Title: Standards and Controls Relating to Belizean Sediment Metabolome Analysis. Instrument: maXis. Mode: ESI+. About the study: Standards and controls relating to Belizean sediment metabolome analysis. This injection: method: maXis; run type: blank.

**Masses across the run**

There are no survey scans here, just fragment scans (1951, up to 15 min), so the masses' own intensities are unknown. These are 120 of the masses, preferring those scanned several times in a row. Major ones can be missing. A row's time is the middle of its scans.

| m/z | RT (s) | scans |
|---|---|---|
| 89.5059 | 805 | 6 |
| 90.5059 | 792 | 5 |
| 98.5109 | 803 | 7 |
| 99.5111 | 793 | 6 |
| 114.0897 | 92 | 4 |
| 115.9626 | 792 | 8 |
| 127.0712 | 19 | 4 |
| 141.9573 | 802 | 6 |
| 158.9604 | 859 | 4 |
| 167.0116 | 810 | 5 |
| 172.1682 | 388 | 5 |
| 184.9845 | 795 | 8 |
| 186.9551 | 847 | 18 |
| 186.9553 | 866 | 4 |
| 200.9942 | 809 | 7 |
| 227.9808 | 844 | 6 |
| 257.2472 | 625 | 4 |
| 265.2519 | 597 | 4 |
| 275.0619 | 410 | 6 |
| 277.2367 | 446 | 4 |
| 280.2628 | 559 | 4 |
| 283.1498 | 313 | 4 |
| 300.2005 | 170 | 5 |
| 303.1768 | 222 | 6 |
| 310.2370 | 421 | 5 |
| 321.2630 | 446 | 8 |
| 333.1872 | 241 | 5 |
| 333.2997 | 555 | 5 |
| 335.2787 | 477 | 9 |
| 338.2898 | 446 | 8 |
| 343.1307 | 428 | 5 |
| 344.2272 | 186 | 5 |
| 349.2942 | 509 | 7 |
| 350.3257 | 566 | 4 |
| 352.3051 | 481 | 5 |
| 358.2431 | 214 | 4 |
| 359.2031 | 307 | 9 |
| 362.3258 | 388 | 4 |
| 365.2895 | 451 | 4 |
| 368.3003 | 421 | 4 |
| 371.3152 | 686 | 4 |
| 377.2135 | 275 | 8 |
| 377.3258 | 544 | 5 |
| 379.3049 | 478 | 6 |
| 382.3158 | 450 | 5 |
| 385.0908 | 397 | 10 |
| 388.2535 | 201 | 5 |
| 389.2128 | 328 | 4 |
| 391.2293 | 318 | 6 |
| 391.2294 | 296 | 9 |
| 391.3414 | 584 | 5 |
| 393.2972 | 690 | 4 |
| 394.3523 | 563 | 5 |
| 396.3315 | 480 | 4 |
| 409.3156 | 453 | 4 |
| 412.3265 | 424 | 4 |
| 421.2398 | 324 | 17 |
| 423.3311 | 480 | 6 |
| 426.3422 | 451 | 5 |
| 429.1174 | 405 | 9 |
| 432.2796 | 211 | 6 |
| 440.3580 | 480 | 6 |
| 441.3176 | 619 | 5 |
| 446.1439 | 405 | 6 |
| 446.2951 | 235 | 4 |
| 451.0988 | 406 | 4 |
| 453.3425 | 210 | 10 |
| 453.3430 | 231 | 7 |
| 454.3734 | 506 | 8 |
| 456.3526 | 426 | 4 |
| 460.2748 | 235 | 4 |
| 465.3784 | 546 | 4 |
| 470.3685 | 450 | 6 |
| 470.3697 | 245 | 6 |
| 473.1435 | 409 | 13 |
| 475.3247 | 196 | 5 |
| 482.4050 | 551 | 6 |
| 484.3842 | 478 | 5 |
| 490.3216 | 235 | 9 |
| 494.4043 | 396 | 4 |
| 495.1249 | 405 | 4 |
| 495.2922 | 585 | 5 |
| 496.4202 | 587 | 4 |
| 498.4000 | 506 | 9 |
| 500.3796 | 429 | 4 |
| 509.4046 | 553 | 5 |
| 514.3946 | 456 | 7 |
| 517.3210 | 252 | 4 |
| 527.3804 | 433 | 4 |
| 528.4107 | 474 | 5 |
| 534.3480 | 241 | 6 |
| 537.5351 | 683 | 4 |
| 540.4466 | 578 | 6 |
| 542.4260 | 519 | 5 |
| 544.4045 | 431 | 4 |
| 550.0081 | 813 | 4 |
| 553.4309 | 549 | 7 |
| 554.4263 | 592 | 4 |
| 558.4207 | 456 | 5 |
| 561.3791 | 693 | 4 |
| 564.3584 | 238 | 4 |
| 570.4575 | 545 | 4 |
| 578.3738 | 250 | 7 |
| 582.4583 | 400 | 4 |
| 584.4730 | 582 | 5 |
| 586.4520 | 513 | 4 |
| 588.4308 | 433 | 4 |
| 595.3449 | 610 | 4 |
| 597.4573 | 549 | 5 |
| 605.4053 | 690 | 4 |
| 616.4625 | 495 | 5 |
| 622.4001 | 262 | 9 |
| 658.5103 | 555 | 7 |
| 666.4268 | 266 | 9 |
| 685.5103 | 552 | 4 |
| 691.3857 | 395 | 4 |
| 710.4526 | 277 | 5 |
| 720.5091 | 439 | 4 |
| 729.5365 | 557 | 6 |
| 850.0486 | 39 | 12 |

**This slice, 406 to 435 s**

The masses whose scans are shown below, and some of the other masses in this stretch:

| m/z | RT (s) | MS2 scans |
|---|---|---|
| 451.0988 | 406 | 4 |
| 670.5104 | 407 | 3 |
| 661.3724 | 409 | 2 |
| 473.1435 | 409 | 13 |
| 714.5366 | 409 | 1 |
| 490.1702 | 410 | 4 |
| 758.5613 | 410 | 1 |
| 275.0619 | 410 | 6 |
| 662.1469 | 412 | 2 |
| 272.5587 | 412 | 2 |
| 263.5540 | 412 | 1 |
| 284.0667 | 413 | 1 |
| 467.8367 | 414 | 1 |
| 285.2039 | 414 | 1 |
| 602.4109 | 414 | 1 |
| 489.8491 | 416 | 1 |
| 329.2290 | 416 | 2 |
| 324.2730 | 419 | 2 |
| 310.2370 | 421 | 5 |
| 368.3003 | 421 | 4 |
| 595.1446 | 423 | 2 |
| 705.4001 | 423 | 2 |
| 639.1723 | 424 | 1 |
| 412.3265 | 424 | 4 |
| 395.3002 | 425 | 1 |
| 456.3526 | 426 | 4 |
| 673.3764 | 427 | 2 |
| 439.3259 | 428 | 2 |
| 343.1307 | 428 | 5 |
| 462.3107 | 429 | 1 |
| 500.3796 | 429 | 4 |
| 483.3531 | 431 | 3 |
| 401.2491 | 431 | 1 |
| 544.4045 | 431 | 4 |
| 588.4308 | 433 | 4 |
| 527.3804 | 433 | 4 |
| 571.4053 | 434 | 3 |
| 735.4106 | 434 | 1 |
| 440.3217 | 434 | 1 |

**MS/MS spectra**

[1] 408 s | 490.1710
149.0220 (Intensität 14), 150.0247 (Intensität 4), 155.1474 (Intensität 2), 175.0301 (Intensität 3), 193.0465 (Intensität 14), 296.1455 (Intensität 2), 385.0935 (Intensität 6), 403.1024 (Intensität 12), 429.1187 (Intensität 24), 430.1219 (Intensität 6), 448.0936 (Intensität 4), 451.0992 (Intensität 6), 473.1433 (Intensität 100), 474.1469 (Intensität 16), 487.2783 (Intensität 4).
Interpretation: Precursor loses NH3 to 473.1433. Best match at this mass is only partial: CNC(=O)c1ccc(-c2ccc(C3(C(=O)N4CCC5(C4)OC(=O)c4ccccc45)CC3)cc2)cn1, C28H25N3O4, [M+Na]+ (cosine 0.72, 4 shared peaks).

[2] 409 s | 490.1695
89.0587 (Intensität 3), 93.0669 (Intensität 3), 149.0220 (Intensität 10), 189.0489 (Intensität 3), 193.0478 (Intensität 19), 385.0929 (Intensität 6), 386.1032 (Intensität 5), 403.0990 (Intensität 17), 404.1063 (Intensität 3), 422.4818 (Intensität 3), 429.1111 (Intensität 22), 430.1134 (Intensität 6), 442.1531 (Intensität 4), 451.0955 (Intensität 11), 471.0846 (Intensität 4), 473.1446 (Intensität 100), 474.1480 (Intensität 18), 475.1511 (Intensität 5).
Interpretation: Ion formula probably C24H28NO10+. This ion alone may not settle the call.

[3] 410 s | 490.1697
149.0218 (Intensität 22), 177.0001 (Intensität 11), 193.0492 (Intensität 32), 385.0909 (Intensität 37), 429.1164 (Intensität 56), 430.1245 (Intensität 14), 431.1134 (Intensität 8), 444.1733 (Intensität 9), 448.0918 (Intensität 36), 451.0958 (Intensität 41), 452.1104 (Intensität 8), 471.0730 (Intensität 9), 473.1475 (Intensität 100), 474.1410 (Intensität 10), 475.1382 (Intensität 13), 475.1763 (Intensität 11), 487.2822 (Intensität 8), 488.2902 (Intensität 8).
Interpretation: Ion formula probably C24H28NO10+. This ion alone may not settle the call.

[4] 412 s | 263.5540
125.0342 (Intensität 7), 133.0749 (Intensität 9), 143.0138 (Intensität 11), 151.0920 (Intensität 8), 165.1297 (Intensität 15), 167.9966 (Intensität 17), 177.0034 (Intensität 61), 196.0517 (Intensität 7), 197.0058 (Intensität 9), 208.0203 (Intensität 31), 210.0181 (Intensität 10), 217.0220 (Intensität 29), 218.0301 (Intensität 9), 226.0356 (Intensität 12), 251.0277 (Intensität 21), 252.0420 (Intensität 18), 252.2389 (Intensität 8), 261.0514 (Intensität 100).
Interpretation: Not annotated.

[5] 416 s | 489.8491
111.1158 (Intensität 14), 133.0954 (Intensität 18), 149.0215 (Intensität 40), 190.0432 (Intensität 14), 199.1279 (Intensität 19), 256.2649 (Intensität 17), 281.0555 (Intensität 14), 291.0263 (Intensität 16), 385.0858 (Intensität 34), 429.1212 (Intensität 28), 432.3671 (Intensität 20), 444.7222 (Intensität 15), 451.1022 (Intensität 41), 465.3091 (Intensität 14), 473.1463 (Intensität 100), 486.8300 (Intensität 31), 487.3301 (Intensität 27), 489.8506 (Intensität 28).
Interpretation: Low-mass fragments fit 111.1158 C8H15+.

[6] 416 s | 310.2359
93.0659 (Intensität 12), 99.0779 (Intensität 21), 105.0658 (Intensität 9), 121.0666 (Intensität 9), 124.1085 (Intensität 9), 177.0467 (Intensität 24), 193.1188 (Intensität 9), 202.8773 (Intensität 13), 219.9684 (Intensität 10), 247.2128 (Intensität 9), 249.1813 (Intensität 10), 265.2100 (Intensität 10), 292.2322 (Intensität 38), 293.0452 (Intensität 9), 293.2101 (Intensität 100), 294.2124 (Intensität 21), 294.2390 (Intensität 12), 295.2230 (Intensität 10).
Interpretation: Composition C18H32NO3+; not identified further. A better scan would help confirm this. Some main peaks are unassigned, so the spectrum may be mixed.

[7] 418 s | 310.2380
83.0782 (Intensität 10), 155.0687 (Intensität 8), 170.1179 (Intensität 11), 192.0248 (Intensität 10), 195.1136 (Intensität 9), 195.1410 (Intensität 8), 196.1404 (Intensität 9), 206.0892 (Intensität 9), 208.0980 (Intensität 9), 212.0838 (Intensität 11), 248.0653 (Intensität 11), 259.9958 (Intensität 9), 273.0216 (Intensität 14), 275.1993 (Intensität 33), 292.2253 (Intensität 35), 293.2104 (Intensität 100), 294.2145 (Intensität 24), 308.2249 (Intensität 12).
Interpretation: Ion formula probably C18H32NO3+.
Fragment ions: m/z 155.0687 C8H11O3+ | m/z 275.1993 C18H27O2+ | m/z 292.2253 C18H30NO2+ | m/z 293.2104 C18H29O3+

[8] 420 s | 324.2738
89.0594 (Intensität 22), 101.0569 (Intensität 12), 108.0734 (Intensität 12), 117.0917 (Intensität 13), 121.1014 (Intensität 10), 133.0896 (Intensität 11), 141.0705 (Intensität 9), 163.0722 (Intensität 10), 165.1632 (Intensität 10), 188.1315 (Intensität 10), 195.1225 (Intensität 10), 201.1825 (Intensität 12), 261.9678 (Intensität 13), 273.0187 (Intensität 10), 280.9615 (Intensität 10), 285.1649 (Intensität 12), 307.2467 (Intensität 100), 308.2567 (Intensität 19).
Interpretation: Ion formula probably C16H38NO5+.

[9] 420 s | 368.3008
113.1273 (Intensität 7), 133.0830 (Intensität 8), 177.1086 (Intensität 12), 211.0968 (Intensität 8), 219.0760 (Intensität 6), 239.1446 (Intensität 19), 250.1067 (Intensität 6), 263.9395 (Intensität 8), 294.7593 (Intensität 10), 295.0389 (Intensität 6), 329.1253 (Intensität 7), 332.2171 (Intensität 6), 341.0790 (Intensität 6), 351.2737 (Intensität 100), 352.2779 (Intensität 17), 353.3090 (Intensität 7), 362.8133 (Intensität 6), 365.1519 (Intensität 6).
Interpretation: Precursor loses NH3 to 351.2737.

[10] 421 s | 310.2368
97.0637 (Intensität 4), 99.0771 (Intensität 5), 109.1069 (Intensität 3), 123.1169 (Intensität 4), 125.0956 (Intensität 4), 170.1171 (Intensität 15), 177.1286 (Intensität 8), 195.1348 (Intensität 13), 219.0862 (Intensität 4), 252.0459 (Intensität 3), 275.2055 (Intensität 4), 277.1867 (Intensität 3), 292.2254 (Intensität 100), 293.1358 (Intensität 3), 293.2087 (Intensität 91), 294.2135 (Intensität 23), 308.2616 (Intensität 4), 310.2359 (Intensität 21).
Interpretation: C18H32NO3+; most likely C18H31NO3 as [M+H]+. No structure assigned.
Fragment ions: m/z 97.0637 C6H9O+ | m/z 125.0956 C8H13O+ | m/z 170.1171 C9H16NO2+ | m/z 292.2254 C18H30NO2+ | m/z 293.2087 C18H29O3+ | m/z 310.2359 precursor

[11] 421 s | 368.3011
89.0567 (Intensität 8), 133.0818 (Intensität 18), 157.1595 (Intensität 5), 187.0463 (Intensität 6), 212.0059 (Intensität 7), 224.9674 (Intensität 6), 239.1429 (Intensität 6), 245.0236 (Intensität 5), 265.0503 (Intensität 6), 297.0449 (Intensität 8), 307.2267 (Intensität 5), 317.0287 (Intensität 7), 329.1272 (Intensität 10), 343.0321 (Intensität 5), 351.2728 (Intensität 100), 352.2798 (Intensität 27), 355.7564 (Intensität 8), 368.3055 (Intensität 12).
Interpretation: Precursor loses NH3 to 351.2728.

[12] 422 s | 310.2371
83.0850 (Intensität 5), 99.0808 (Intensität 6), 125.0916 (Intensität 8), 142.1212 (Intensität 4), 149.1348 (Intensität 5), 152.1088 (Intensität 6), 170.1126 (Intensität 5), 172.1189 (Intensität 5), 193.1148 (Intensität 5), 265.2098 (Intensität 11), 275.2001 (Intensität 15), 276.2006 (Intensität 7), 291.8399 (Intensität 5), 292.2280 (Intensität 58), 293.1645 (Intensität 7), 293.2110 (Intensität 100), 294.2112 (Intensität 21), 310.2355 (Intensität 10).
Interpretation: Ion formula probably C18H32NO3+.

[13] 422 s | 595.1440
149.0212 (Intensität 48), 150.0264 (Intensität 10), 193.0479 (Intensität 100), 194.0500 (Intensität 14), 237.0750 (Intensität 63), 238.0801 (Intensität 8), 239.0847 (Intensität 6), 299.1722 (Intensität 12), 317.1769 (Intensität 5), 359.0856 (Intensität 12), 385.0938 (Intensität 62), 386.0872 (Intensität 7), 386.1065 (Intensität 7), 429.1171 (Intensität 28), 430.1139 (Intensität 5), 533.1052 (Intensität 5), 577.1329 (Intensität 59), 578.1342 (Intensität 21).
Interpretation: Formula candidates: C31H23N4O9+ 0.19.

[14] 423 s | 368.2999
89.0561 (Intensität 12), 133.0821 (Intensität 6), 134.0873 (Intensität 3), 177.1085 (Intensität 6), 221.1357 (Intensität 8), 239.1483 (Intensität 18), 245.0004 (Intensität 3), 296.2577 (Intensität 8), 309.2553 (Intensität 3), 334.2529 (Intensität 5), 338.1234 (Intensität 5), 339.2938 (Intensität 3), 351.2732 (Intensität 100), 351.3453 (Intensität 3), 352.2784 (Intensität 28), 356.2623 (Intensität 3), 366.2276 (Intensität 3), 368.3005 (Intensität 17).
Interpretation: No annotation.

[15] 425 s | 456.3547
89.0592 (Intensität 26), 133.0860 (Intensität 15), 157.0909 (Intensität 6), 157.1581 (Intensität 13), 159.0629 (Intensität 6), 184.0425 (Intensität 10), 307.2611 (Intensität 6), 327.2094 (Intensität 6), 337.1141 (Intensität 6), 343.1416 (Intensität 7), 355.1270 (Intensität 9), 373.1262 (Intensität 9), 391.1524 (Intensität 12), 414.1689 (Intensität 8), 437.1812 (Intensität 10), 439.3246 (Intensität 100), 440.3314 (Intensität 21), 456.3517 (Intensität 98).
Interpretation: Low-mass fragments fit 157.1581 C10H21O+, 89.0592 C4H9O2+.

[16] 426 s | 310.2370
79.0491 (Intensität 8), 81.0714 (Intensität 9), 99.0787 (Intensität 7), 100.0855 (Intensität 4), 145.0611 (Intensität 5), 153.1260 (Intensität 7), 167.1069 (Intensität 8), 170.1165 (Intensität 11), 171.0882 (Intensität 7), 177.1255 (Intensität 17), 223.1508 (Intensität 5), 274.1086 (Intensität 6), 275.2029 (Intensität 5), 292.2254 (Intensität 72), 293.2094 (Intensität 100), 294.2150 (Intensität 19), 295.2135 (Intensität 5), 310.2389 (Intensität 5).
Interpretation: Composition C18H32NO3+; not identified further.
Fragment ions: m/z 153.1260 C10H17O+ | m/z 170.1165 C9H16NO2+ | m/z 177.1255 C12H17O+ | m/z 292.2254 C18H30NO2+ | m/z 293.2094 C18H29O3+ | m/z 310.2389 precursor

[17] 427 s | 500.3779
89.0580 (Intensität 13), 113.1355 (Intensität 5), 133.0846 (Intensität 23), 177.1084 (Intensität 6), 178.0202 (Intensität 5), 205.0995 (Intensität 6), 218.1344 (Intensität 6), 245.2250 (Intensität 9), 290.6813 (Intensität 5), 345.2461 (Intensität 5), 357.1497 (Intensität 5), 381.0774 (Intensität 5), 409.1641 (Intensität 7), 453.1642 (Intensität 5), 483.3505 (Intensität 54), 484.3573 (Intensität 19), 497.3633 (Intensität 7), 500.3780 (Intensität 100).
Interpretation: Ion formula probably C24H54NO9+. This ion alone may not settle the call.
Fragment ions: m/z 133.0846 C6H13O3+ | m/z 245.2250 C18H29+ | m/z 483.3505 C24H51O9+ | m/z 500.3780 precursor

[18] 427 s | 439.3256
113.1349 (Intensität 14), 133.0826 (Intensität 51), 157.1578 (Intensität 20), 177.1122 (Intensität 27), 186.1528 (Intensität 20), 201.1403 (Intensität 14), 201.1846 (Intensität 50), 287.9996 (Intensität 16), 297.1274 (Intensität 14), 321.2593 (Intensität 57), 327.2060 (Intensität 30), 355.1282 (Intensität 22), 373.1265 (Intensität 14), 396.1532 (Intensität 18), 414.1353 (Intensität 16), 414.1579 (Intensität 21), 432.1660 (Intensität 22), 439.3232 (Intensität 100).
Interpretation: Ion formula probably C22H47O8+. Some main peaks are unassigned, so the spectrum may be mixed.

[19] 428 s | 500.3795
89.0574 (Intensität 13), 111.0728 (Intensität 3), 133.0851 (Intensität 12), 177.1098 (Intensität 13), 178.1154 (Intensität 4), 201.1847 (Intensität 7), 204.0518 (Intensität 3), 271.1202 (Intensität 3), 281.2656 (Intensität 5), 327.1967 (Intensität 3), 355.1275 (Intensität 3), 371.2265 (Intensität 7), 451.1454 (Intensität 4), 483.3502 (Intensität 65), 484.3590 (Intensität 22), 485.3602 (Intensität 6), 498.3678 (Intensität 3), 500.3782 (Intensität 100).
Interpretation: Ion formula probably C24H54NO9+. The call may need more than this one scan.
Fragment ions: m/z 133.0851 C6H13O3+ | m/z 371.2265 C16H35O9+ | m/z 483.3502 C24H51O9+ | m/z 500.3782 precursor
Possible structures for C24H50O9 [M+NH4]+ (probability): CCCCCCCCOCCOCCOCCOCCOCCOCCOCCOCCO, p=0.25 | CCCCC(CC)COCCOCCOCCOCCOCCOCCOCCOCCO, p=0.05 | none of these, p=0.70

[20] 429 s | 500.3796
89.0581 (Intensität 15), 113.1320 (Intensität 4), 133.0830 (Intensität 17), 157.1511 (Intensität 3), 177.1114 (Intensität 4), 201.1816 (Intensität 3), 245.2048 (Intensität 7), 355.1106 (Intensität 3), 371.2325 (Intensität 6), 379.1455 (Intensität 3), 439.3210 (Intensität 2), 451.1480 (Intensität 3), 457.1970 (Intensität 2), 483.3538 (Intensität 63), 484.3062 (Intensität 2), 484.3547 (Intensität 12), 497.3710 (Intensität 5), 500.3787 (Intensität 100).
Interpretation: Ion formula probably C24H54NO9+. The call may need more than this one scan.

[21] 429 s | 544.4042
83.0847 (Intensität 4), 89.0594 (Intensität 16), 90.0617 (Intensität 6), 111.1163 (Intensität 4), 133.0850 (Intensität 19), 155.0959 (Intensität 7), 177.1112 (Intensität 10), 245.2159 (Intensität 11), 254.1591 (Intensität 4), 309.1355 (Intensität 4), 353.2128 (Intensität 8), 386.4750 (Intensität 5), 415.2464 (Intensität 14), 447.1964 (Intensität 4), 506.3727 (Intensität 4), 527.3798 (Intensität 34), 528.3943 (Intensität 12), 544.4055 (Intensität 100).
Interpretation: Low-mass fragments fit 133.0850 C6H13O3+, 111.1163 C8H15+, 89.0594 C4H9O2+, 83.0847 C6H11+.

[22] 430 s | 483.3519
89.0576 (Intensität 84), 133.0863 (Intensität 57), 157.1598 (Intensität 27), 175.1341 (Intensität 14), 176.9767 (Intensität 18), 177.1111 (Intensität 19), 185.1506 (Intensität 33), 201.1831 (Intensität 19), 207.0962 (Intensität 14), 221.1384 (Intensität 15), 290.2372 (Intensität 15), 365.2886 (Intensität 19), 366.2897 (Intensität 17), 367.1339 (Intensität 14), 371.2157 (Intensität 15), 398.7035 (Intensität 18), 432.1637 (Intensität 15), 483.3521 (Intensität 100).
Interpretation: Ion formula probably C24H51O9+. Some main peaks are unassigned, so the spectrum may be mixed.

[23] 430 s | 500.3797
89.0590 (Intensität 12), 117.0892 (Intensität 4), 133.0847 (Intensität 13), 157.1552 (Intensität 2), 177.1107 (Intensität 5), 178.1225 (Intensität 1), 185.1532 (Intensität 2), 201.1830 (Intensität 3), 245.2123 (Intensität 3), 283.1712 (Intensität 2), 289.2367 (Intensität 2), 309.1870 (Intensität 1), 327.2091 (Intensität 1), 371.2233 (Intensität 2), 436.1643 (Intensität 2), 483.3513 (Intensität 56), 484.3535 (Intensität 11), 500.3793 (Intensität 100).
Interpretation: Precursor loses NH3 to 483.3513. Low-mass fragments fit 133.0847 C6H13O3+, 89.0590 C4H9O2+.

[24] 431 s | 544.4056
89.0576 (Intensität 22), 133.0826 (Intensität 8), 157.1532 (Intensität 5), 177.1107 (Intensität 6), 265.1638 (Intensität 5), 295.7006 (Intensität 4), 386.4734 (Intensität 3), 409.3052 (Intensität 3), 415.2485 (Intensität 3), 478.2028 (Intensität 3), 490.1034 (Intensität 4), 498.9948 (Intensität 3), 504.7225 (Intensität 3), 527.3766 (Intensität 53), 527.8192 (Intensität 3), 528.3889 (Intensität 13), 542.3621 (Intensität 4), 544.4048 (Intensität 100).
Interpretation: Ion formula probably C26H58NO10+. The call may need more than this one scan.
Fragment ions: m/z 265.1638 C12H25O6+ | m/z 527.3766 C26H55O10+ | m/z 544.4048 precursor

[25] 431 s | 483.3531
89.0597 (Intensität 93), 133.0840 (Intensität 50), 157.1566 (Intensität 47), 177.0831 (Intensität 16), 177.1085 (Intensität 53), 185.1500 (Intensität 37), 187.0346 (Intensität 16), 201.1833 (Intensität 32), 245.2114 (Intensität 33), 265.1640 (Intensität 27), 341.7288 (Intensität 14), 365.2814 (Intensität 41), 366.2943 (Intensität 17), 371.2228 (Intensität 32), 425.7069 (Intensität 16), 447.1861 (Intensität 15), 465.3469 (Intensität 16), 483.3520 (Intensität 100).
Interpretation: Ion formula probably C24H51O9+. A better scan would help confirm this. Some main peaks are unassigned, so the spectrum may be mixed.

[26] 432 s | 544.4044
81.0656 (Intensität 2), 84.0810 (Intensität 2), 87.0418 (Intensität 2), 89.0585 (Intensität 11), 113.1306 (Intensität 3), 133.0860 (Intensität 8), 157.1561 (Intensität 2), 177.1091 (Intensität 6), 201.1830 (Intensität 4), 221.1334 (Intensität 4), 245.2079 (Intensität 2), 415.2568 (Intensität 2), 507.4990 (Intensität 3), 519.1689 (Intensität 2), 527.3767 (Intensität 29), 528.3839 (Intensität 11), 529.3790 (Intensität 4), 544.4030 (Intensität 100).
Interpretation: Ion formula probably C26H58NO10+.
Fragment ions: m/z 89.0585 C4H9O2+ | m/z 201.1830 C12H25O2+ | m/z 527.3767 C26H55O10+ | m/z 544.4030 precursor

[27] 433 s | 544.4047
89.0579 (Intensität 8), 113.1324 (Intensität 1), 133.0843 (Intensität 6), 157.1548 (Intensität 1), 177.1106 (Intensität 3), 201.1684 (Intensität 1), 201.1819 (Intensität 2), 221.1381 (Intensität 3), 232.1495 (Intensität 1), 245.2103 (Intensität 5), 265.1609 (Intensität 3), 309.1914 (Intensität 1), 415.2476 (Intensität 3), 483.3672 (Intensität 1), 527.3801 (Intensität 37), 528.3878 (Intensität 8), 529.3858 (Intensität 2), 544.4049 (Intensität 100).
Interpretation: Ion formula probably C26H58NO10+. The call may need more than this one scan.

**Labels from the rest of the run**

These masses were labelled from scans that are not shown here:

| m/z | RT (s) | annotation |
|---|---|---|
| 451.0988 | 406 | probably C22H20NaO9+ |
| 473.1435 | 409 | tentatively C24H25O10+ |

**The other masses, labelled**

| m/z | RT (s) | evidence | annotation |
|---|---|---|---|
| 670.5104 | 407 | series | likely an ethoxylated polymer, in a series 44.026 Da apart in neutral mass |
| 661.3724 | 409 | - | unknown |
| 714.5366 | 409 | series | likely an ethoxylated polymer, in a series 44.026 Da apart in neutral mass |
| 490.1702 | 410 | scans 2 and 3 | tentatively C24H28NO10+ |
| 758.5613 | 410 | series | likely an ethoxylated polymer, in a series 44.026 Da apart in neutral mass |
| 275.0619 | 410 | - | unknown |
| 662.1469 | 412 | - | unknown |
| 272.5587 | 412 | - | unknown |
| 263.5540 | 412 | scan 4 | unknown |
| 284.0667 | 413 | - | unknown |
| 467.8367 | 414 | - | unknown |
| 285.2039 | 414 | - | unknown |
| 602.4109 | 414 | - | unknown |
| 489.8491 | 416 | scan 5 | unknown |
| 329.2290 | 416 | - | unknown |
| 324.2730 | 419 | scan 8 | tentatively C16H38NO5+, in a PEG-type series, so probably a contaminant |
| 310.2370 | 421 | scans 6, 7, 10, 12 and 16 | probably C18H31NO3 [M+H]+ |
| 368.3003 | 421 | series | likely an ethoxylated polymer, in a series 44.026 Da apart in neutral mass |
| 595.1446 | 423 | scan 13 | unknown |
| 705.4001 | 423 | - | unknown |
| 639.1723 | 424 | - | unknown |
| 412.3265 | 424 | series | likely an ethoxylated polymer, in a series 44.026 Da apart in neutral mass |
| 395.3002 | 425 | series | likely an ethoxylated polymer, in a series 44.026 Da apart in neutral mass |
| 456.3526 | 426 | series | likely an ethoxylated polymer, in a series 44.026 Da apart in neutral mass |
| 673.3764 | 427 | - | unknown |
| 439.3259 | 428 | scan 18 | tentatively C22H47O8+ (the spectrum may be mixed), in a PEG-type series, so probably a contaminant |
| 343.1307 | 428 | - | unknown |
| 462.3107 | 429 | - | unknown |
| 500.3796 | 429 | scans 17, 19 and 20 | tentatively C24H54NO9+, in a PEG-type series, so probably a contaminant |
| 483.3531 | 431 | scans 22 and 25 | tentatively C24H51O9+ (the spectrum may be mixed), in a PEG-type series, so probably a contaminant |
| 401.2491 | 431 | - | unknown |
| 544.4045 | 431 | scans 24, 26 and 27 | tentatively C26H58NO10+, in a PEG-type series, so probably a contaminant |
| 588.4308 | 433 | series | likely an ethoxylated polymer, in a series 44.026 Da apart in neutral mass |
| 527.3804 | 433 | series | likely an ethoxylated polymer, in a series 44.026 Da apart in neutral mass |
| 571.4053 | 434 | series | likely an ethoxylated polymer, in a series 44.026 Da apart in neutral mass |
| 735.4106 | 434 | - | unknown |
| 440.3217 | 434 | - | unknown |